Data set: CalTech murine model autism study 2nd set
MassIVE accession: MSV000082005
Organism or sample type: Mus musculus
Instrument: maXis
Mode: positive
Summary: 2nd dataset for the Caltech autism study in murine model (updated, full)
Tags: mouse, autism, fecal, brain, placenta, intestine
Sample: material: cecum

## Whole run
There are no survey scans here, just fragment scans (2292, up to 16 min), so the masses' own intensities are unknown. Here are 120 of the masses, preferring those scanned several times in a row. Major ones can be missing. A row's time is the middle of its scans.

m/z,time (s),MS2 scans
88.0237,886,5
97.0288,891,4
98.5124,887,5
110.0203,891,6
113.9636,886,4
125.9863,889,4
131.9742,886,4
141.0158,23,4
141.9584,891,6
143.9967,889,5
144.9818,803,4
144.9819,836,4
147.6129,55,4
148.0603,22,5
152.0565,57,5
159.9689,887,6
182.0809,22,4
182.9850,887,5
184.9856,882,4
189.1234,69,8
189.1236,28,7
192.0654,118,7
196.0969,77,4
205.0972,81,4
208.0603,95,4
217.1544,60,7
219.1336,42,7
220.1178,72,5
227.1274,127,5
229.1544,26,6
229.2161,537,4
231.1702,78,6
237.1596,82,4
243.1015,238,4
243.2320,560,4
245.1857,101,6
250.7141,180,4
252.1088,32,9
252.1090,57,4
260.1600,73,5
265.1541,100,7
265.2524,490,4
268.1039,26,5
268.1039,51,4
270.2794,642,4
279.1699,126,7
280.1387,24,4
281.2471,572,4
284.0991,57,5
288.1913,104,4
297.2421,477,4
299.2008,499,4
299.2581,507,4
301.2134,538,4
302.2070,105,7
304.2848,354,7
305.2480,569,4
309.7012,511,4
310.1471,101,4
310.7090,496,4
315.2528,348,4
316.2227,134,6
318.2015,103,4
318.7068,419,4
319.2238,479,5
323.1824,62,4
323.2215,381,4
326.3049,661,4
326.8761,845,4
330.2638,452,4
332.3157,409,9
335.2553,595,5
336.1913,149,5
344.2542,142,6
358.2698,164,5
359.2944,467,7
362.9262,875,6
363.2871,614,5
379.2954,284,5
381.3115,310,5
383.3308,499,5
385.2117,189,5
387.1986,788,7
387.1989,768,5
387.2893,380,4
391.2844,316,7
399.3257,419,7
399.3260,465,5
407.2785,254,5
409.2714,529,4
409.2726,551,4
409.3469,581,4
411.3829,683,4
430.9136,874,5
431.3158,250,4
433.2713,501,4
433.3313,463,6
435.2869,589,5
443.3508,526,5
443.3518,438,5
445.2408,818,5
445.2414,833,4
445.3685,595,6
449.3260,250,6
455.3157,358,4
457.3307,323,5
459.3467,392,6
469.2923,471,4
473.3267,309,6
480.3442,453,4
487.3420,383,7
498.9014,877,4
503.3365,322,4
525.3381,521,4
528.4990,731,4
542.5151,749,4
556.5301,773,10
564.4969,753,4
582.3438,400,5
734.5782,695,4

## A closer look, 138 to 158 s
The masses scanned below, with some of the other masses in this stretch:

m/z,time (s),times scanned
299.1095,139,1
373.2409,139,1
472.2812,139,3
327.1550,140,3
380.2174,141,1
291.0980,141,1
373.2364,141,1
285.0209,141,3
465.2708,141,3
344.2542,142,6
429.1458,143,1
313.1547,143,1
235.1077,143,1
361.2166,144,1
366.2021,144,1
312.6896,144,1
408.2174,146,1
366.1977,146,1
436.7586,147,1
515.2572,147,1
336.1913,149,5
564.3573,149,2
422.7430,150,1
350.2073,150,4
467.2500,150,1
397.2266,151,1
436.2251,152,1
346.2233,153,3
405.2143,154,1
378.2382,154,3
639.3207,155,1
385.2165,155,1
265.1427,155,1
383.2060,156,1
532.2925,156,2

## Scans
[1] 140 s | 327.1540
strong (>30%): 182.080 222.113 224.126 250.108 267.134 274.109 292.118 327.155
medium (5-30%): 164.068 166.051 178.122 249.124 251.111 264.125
Composition C15H23N2O6+; not identified further. (p = 0.99).
Peak assignments: 327.155 C15H23N2O6+ (precursor); 292.118 C15H18NO5+ loss of H2O + NH3; 274.109 C15H16NO4+ loss of 2 H2O + NH3; 267.134 C13H19N2O4+ loss of C2H4O2; 264.125 C14H18NO4+ loss of CH5NO2; 250.108 C13H16NO4+ loss of C2H7NO2; 249.124 C13H17N2O3+ loss of C2H6O3; 222.113 C12H16NO3+ loss of C3H7NO3; 182.080 C9H12NO3+ loss of C6H11NO3; 178.122 C11H16NO+ loss of C4H7NO5; 166.051 C8H8NO3+ loss of C7H15NO3

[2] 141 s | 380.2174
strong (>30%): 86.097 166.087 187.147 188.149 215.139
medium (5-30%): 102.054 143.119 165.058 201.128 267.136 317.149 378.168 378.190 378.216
Likely formula C19H29N3O5 ([M+H]+, ion C19H30N3O5+). This scan alone may not settle the call. (p = 0.71).
Candidates for C19H29N3O5 [M+H]+, with the chance of each: 15% Thr-Ile-Phe, CCC(C)C(NC(=O)C(N)C(C)O)C(=O)NC(Cc1ccccc1)C(=O)O; 8% Thr-Leu-Phe, CC(C)CC(NC(=O)C(N)C(C)O)C(=O)NC(Cc1ccccc1)C(=O)O; 77% something else
Peak assignments: 317.149 C17H21N2O4+; 215.139 C10H19N2O3+ loss of C9H11NO2; 201.128 C14H17O+ loss of C5H13N3O4; 187.147 C14H19+ loss of C5H11N3O5; 166.087 C9H12NO2+; 165.058 C12H7N+•; 102.054 C4H8NO2+; 86.097 C5H12N+

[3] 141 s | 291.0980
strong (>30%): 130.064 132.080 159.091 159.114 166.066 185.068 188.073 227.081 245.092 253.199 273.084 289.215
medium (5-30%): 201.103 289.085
Likely Malonyltryptophan, O=C(O)CC(=O)NC(Cc1c[nH]c2ccccc12)C(=O)O or a close isomer (C14H14N2O5, [M+H]+). (p = 0.75).
Candidates for C14H14N2O5 [M+H]+, with the chance of each: 37% Malonyltryptophan, O=C(O)CC(=O)NC(Cc1c[nH]c2ccccc12)C(=O)O; 63% something else
Peak assignments: 245.092 C13H13N2O3+ loss of CH2O2; 227.081 C13H11N2O2+ loss of CH2O2 + H2O; 201.103 C12H13N2O+ loss of C2H2O4; 185.068 C8H11NO4+•; 166.066 C12H8N+ loss of C2H7NO5; 159.091 C10H11N2+ loss of C4H4O5; 132.080 C9H10N+ loss of C5H5NO5; 130.064 C9H8N+ loss of C5H7NO5

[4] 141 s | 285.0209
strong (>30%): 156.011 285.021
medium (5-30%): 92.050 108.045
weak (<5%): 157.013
Tentatively Sulfachloropyridazine, Nc1ccc(S(=O)(=O)Nc2ccc(Cl)nn2)cc1 (C10H9ClN4O2S, [M+H]+). (p = 0.65). Class: Benzene and substituted derivatives.
Candidates for C10H9ClN4O2S [M+H]+, with the chance of each: 65% Sulfachloropyridazine, Nc1ccc(S(=O)(=O)Nc2ccc(Cl)nn2)cc1; 4% Sulfaclozine, Nc1ccc(S(=O)(=O)Nc2cncc(Cl)n2)cc1; 31% something else
Peak assignments: 285.021 C10H10ClN4O2S+ (precursor); 156.011 C6H6NO2S+ loss of C4H4ClN3; 108.045 C6H6NO+ loss of C4H4ClN3OS; 92.050 C6H6N+ loss of C4H4ClN3O2S

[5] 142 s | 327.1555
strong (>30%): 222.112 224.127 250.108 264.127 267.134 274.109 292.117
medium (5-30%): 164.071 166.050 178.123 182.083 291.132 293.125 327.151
Best ion formula, uncertain: C15H23N2O6+. (p = 0.52).
Peak assignments: 293.125 C15H19NO5+•; 292.117 C15H18NO5+ loss of H2O + NH3; 291.132 C15H19N2O4+ loss of 2 H2O; 274.109 C15H16NO4+ loss of 2 H2O + NH3; 267.134 C13H19N2O4+ loss of C2H4O2; 250.108 C13H16NO4+ loss of C2H7NO2; 224.127 C12H18NO3+ loss of C3H5NO3; 222.112 C12H16NO3+ loss of C3H7NO3; 182.083 C12H10N2+•; 178.123 C11H16NO+ loss of C4H7NO5; 166.050 C8H8NO3+ loss of C7H15NO3; 164.071 C9H10NO2+ loss of C6H13NO4

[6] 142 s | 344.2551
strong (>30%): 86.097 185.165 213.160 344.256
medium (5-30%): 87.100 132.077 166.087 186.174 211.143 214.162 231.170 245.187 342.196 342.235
[M+H]+ of C17H33N3O4; a weak lead is Ile-Val-Leu, CCC(C)C(N)C(=O)NC(C(=O)NC(CC(C)C)C(=O)O)C(C)C or something close to it. (p = 0.50). Class: Polypeptides.
Peak assignments: 344.256 C17H34N3O4+ (precursor); 245.187 C12H25N2O3+ loss of C5H9NO; 231.170 C11H23N2O3+ loss of C6H11NO; 213.160 C11H21N2O2+ loss of C6H13NO2; 211.143 C11H19N2O2+ loss of C6H15NO2; 185.165 C10H21N2O+ loss of C7H13NO3; 166.087 C9H12NO2+; 132.077 C4H10N3O2+; 86.097 C5H12N+

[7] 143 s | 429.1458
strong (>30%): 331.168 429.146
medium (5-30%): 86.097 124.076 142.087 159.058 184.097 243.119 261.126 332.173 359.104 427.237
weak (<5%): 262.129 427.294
Likely formula C15H29N2O8PS ([M+H]+, ion C15H30N2O8PS+). (p = 0.93). Class: Carboxylic acids and derivatives.
Candidates for C15H29N2O8PS [M+H]+, with the chance of each: 10% butanoyl-4'-phosphopantetheine, CCCC(=O)SCCNC(=O)CCNC(=O)C(O)C(C)(C)COP(=O)(O)O; 90% something else
Peak assignments: 429.146 C15H30N2O8PS+ (precursor); 359.104 C11H24N2O7PS+ loss of C4H6O; 331.168 C15H27N2O4S+ loss of H3PO4; 184.097 C9H14NO3+; 142.087 C7H12NO2+; 124.076 C7H10NO+; 86.097 C5H12N+

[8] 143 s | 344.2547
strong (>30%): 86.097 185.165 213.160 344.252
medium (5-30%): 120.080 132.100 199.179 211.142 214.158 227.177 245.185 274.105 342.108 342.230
[M+H]+ of C17H33N3O4; a weak lead is Ile-Val-Leu, CCC(C)C(N)C(=O)NC(C(=O)NC(CC(C)C)C(=O)O)C(C)C or something close to it. (p = 0.50). Class: Polypeptides.
Peak assignments: 344.252 C17H34N3O4+ (precursor); 245.185 C12H25N2O3+ loss of C5H9NO; 227.177 C12H23N2O2+ loss of C5H11NO2; 214.158 C15H20N+; 213.160 C11H21N2O2+ loss of C6H13NO2; 185.165 C10H21N2O+ loss of C7H13NO3; 120.080 C8H10N+; 86.097 C5H12N+

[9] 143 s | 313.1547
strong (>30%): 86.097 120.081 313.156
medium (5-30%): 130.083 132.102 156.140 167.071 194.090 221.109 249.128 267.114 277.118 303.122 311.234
Likely formula C18H20N2O3 ([M+H]+, ion C18H21N2O3+). (p = 0.87).
Candidates for C18H20N2O3 [M+H]+, with the chance of each: 22% Phe-Phe, NC(Cc1ccccc1)C(=O)NC(Cc1ccccc1)C(=O)O; 78% something else
Peak assignments: 313.156 C18H21N2O3+ (precursor); 267.114 C16H15N2O2+ loss of C2H6O; 221.109 C15H13N2+ loss of C3H8O3; 167.071 C9H11O3+ loss of C9H10N2; 132.102 C6H14NO2+ loss of C12H7NO; 120.081 C8H10N+ loss of C10H11NO3; 86.097 C5H12N+

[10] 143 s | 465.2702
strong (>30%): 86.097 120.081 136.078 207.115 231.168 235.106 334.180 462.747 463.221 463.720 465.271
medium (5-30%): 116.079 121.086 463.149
Best ion formula, uncertain: C23H37N4O6+.

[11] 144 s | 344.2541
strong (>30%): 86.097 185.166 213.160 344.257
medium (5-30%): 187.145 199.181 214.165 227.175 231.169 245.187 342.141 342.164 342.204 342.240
[M+H]+ of C17H33N3O4; a weak lead is Ile-Val-Leu, CCC(C)C(N)C(=O)NC(C(=O)NC(CC(C)C)C(=O)O)C(C)C or something close to it. (p = 0.50). Class: Polypeptides.
Peak assignments: 344.257 C17H34N3O4+ (precursor); 245.187 C12H25N2O3+ loss of C5H9NO; 231.169 C11H23N2O3+ loss of C6H11NO; 227.175 C12H23N2O2+ loss of C5H11NO2; 213.160 C11H21N2O2+ loss of C6H13NO2; 199.181 C11H23N2O+ loss of C6H11NO3; 187.145 C9H19N2O2+ loss of C8H15NO2; 185.166 C10H21N2O+ loss of C7H13NO3; 86.097 C5H12N+

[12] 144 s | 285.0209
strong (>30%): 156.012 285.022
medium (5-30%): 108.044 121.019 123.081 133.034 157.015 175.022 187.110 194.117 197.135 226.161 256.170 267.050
Tentatively Sulfaclozine, Nc1ccc(S(=O)(=O)Nc2cncc(Cl)n2)cc1 (C10H9ClN4O2S, [M+H]+). (p = 0.57). Class: Benzene and substituted derivatives.
Candidates for C10H9ClN4O2S [M+H]+, with the chance of each: 57% Sulfaclozine, Nc1ccc(S(=O)(=O)Nc2cncc(Cl)n2)cc1; 36% Sulfachloropyridazine, Nc1ccc(S(=O)(=O)Nc2ccc(Cl)nn2)cc1; 7% something else
Peak assignments: 285.022 C10H10ClN4O2S+ (precursor); 156.012 C6H6NO2S+ loss of C4H4ClN3; 108.044 C6H6NO+ loss of C4H4ClN3OS

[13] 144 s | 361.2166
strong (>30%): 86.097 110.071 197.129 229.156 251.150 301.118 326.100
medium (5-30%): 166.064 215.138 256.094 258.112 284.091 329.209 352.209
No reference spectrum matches. No confident formula. By mass alone: 86.097 C5H12N+. Often a marker: 86.097 (leucine or isoleucine immonium); isomers are possible.

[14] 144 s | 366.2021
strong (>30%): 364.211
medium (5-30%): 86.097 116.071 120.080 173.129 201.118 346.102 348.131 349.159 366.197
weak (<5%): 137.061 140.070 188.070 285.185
Best ion formula, uncertain: C18H28N3O5+. This scan alone may not settle the call. Some main peaks are unassigned, so the spectrum may be mixed.

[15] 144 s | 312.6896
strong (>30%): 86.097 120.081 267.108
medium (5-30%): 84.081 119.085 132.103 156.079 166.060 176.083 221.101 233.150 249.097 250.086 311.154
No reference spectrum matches. No confident formula. By mass alone: 86.097 C5H12N+, 84.081 C5H10N+. Often a marker: 86.097 (leucine or isoleucine immonium); isomers are possible.

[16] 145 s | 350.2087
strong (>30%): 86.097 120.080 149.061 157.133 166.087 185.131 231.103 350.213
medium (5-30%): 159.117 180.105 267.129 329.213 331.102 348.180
Best ion formula, uncertain: C18H28N3O4+. (p = 0.60).
Candidates for C18H27N3O4 [M+H]+, with the chance of each: 14% Leu-Ala-Phe, CC(C)CC(N)C(=O)NC(C)C(=O)NC(Cc1ccccc1)C(=O)O; 10% Ala-Leu-Phe, CC(C)CC(NC(=O)C(C)N)C(=O)NC(Cc1ccccc1)C(=O)O; 7% Ala-Ile-Phe, CCC(C)C(NC(=O)C(C)N)C(=O)NC(Cc1ccccc1)C(=O)O; 6% Ile-Ala-Phe, CCC(C)C(N)C(=O)NC(C)C(=O)NC(Cc1ccccc1)C(=O)O; 63% something else
Peak assignments: 231.103 C14H15O3+ loss of C4H13N3O; 185.131 C14H17+ loss of C4H11N3O4; 166.087 C9H12NO2+ loss of C9H16N2O2; 159.117 C12H15+ loss of C6H13N3O4; 157.133 C8H17N2O+ loss of C10H11NO3; 149.061 C9H9O2+; 120.080 C8H10N+; 86.097 C5H12N+

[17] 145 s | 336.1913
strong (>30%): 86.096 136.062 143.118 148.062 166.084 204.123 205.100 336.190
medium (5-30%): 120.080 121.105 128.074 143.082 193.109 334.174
Best ion formula, uncertain: C17H26N3O4+. (p = 0.58).
Candidates for C17H25N3O4 [M+H]+, with the chance of each: 32% Gly-Leu-Phe, CC(C)CC(NC(=O)CN)C(=O)NC(Cc1ccccc1)C(=O)O; 5% Gly-Ile-Phe, CCC(C)C(NC(=O)CN)C(=O)NC(Cc1ccccc1)C(=O)O; 3% Leu-Gly-Phe, CC(C)CC(N)C(=O)NCC(=O)NC(Cc1ccccc1)C(=O)O; 60% something else
Peak assignments: 336.190 C17H26N3O4+ (precursor); 205.100 C16H13+; 204.123 C9H18NO4+ loss of C8H8N2; 193.109 C11H15NO2+•; 166.084 C4H12N3O4+ loss of C13H14; 148.062 C8H8N2O+•; 143.118 C7H15N2O+ loss of C10H11NO3; 143.082 C6H11N2O2+ loss of C11H15NO2; 136.062 C4H10NO4+; 120.080 C8H10N+; 86.096 C5H12N+

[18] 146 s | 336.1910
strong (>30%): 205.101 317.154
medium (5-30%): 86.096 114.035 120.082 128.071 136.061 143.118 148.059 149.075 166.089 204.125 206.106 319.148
Likely formula C17H25N3O4 ([M+H]+, ion C17H26N3O4+). This scan alone may not settle the call. (p = 0.76).
Candidates for C17H25N3O4 [M+H]+, with the chance of each: 15% Gly-Leu-Phe, CC(C)CC(NC(=O)CN)C(=O)NC(Cc1ccccc1)C(=O)O; 4% Gly-Ile-Phe, CCC(C)C(NC(=O)CN)C(=O)NC(Cc1ccccc1)C(=O)O; 3% Leu-Gly-Phe, CC(C)CC(N)C(=O)NCC(=O)NC(Cc1ccccc1)C(=O)O; 78% something else
Peak assignments: 205.101 C16H13+; 143.118 C7H15N2O+ loss of C10H11NO3; 136.061 C4H10NO4+; 128.071 C6H10NO2+; 86.096 C5H12N+

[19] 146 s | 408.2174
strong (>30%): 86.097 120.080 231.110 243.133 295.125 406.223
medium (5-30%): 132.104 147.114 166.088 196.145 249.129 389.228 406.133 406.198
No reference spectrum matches. No confident formula. By mass alone: 86.097 C5H12N+. Often a marker: 86.097 (leucine or isoleucine immonium); isomers are possible.

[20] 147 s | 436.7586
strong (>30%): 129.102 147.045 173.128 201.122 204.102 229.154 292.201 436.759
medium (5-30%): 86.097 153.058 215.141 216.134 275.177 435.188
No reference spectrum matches. No confident formula. By mass alone: 86.097 C5H12N+. Often a marker: 86.097 (leucine or isoleucine immonium); isomers are possible.

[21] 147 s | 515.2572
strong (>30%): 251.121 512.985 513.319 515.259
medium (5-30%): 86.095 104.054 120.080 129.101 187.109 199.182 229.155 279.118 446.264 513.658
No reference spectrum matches. No confident formula. By mass alone: 86.095 C5H12N+. Often a marker: 86.095 (leucine or isoleucine immonium); isomers are possible.

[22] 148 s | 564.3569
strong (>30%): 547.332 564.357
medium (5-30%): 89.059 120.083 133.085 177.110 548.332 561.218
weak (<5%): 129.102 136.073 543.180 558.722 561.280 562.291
[M+NH4]+ of C24H50O13, probably dodecaethylene glycol, OCCOCCOCCOCCOCCOCCOCCOCCOCCOCCOCCOCCO.

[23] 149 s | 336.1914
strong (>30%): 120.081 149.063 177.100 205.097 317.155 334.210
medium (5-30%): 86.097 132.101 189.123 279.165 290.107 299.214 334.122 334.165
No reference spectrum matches. Formula candidates: C17H26N3O4+ 0.63. The first would be C17H25N3O4 as [M+H]+. Under C17H26N3O4+: fragments: 205.097 C11H13N2O2+, 189.123 C8H17N2O3+, 132.101 C6H14NO2+, 120.081 C8H10N+, 86.097 C5H12N+.

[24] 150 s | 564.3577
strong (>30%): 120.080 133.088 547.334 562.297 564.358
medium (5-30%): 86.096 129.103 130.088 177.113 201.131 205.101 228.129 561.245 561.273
Best ion formula, uncertain: C24H54NO13+. This scan alone may not settle the call.

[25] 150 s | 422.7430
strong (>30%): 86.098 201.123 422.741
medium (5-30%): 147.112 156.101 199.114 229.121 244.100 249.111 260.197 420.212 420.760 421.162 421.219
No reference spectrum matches. No confident formula. By mass alone: 147.112 C6H15N2O2+.

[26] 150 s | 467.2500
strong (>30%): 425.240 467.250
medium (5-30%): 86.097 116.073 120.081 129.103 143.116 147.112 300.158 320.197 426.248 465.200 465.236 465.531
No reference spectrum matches. Formula candidates: C22H35N4O7+ 0.10. Mass differences fit C2H2O to 425.240. By mass alone: 147.112 C6H15N2O2+, 129.103 C6H13N2O+, 120.081 C8H10N+, 86.097 C5H12N+. Often a marker: 120.081 (phenylalanine immonium), 86.097 (leucine or isoleucine immonium); isomers are possible.

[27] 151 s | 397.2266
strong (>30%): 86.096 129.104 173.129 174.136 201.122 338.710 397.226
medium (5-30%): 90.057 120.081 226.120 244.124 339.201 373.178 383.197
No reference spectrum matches. No confident formula. By mass alone: 120.081 C8H10N+, 86.096 C5H12N+. Often a marker: 120.081 (phenylalanine immonium), 86.096 (leucine or isoleucine immonium); isomers are possible.

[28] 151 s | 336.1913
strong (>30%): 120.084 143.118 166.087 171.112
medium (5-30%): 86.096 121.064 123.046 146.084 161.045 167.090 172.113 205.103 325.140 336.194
Likely formula C17H25N3O4 ([M+H]+, ion C17H26N3O4+). (p = 0.83).
Candidates for C17H25N3O4 [M+H]+, with the chance of each: 20% Gly-Leu-Phe, CC(C)CC(NC(=O)CN)C(=O)NC(Cc1ccccc1)C(=O)O; 5% Gly-Ile-Phe, CCC(C)C(NC(=O)CN)C(=O)NC(Cc1ccccc1)C(=O)O; 4% Leu-Gly-Phe, CC(C)CC(N)C(=O)NCC(=O)NC(Cc1ccccc1)C(=O)O; 71% something else
Peak assignments: 336.194 C17H26N3O4+ (precursor); 205.103 C16H13+; 171.112 C8H15N2O2+ loss of C9H11NO2; 166.087 C9H12NO2+ loss of C8H14N2O2; 143.118 C7H15N2O+ loss of C10H11NO3; 86.096 C5H12N+

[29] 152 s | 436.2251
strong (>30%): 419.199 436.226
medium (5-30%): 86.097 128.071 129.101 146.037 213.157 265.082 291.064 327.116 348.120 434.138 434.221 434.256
Best ion formula, uncertain: C25H30N3O4+. This scan alone may not settle the call.

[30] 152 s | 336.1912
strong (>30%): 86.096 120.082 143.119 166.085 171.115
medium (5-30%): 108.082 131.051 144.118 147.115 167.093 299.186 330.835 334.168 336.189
Likely formula C17H25N3O4 ([M+H]+, ion C17H26N3O4+). This scan alone may not settle the call. (p = 0.77).
Candidates for C17H25N3O4 [M+H]+, with the chance of each: 15% Gly-Leu-Phe, CC(C)CC(NC(=O)CN)C(=O)NC(Cc1ccccc1)C(=O)O; 4% Gly-Ile-Phe, CCC(C)C(NC(=O)CN)C(=O)NC(Cc1ccccc1)C(=O)O; 3% Leu-Gly-Phe, CC(C)CC(N)C(=O)NCC(=O)NC(Cc1ccccc1)C(=O)O; 78% something else
Peak assignments: 336.189 C17H26N3O4+ (precursor); 166.085 C9H12NO2+ loss of C8H14N2O2; 143.119 C7H15N2O+ loss of C10H11NO3; 120.082 C8H10N+; 108.082 C7H10N+; 86.096 C5H12N+

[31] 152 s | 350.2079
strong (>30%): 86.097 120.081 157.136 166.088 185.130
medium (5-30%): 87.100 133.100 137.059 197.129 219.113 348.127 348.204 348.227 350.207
Likely formula C18H27N3O4 ([M+H]+, ion C18H28N3O4+). (p = 0.83).
Candidates for C18H27N3O4 [M+H]+, with the chance of each: 17% Ala-Leu-Phe, CC(C)CC(NC(=O)C(C)N)C(=O)NC(Cc1ccccc1)C(=O)O; 17% Leu-Ala-Phe, CC(C)CC(N)C(=O)NC(C)C(=O)NC(Cc1ccccc1)C(=O)O; 10% Ala-Ile-Phe, CCC(C)C(NC(=O)C(C)N)C(=O)NC(Cc1ccccc1)C(=O)O; 7% Ile-Ala-Phe, CCC(C)C(N)C(=O)NC(C)C(=O)NC(Cc1ccccc1)C(=O)O; 49% something else
Peak assignments: 350.207 C18H28N3O4+ (precursor); 219.113 C12H15N2O2+ loss of C6H13NO2; 197.129 C10H17N2O2+ loss of C8H11NO2; 185.130 C9H17N2O2+ loss of C9H11NO2; 133.100 C10H13+; 120.081 C8H10N+; 86.097 C5H12N+

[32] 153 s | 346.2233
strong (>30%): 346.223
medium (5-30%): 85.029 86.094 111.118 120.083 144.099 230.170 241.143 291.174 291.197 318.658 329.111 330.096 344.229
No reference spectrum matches. No confident formula. By mass alone: 111.118 C8H15+, 85.029 C4H5O2+.

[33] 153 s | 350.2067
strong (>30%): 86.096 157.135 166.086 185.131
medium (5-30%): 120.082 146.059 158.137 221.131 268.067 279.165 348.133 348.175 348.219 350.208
Composition C18H28N3O4+; not identified further. This scan alone may not settle the call.

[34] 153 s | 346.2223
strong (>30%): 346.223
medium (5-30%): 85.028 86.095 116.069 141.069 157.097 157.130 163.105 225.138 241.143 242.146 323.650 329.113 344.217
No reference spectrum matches. No confident formula. By mass alone: 116.069 C5H10NO2+, 85.028 C4H5O2+.

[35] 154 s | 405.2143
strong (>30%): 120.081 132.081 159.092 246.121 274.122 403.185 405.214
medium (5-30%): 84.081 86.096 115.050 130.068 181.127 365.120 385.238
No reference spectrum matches. No confident formula. By mass alone: 132.081 C9H10N+, 120.081 C8H10N+, 86.096 C5H12N+, 84.081 C5H10N+. Often a marker: 120.081 (phenylalanine immonium), 84.081 (lysine or pipecolate immonium); isomers are possible.

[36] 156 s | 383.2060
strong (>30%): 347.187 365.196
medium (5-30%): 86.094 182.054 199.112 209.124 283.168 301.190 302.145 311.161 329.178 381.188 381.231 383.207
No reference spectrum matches. No confident formula. Mass differences fit H2O to 365.196.

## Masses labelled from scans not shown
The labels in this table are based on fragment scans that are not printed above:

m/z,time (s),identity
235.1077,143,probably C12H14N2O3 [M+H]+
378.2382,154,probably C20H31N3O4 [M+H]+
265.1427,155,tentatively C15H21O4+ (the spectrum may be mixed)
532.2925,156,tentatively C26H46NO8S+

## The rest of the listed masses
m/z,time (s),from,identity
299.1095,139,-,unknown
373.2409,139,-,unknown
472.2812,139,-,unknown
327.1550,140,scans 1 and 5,C15H23N2O6+
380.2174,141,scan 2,probably C19H29N3O5 [M+H]+
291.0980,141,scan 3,"likely Malonyltryptophan or an isomer, C14H14N2O5 [M+H]+"
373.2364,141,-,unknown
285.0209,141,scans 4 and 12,"tentatively Sulfachloropyridazine, C10H9ClN4O2S [M+H]+, often an added standard"
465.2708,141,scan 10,tentatively C23H37N4O6+
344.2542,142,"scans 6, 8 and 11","tentatively Ile-Val-Leu or an isomer, C17H33N3O4 [M+H]+"
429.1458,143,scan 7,probably C15H29N2O8PS [M+H]+
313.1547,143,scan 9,probably C18H20N2O3 [M+H]+
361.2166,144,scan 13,unknown
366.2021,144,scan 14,tentatively C18H28N3O5+ (the spectrum may be mixed)
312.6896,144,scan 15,unknown
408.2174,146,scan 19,unknown
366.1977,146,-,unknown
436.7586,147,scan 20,unknown
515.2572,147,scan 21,unknown
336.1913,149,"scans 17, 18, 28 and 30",probably C17H25N3O4 [M+H]+
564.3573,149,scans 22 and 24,"likely dodecaethylene glycol, C24H50O13 [M+NH4]+, usually a lab contaminant"
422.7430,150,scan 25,unknown
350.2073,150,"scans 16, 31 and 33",probably C18H27N3O4 [M+H]+
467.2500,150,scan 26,unknown
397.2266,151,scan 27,unknown
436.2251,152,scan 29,tentatively C25H30N3O4+
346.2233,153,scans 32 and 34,unknown
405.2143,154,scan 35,unknown
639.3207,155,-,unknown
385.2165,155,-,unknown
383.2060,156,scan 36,unknown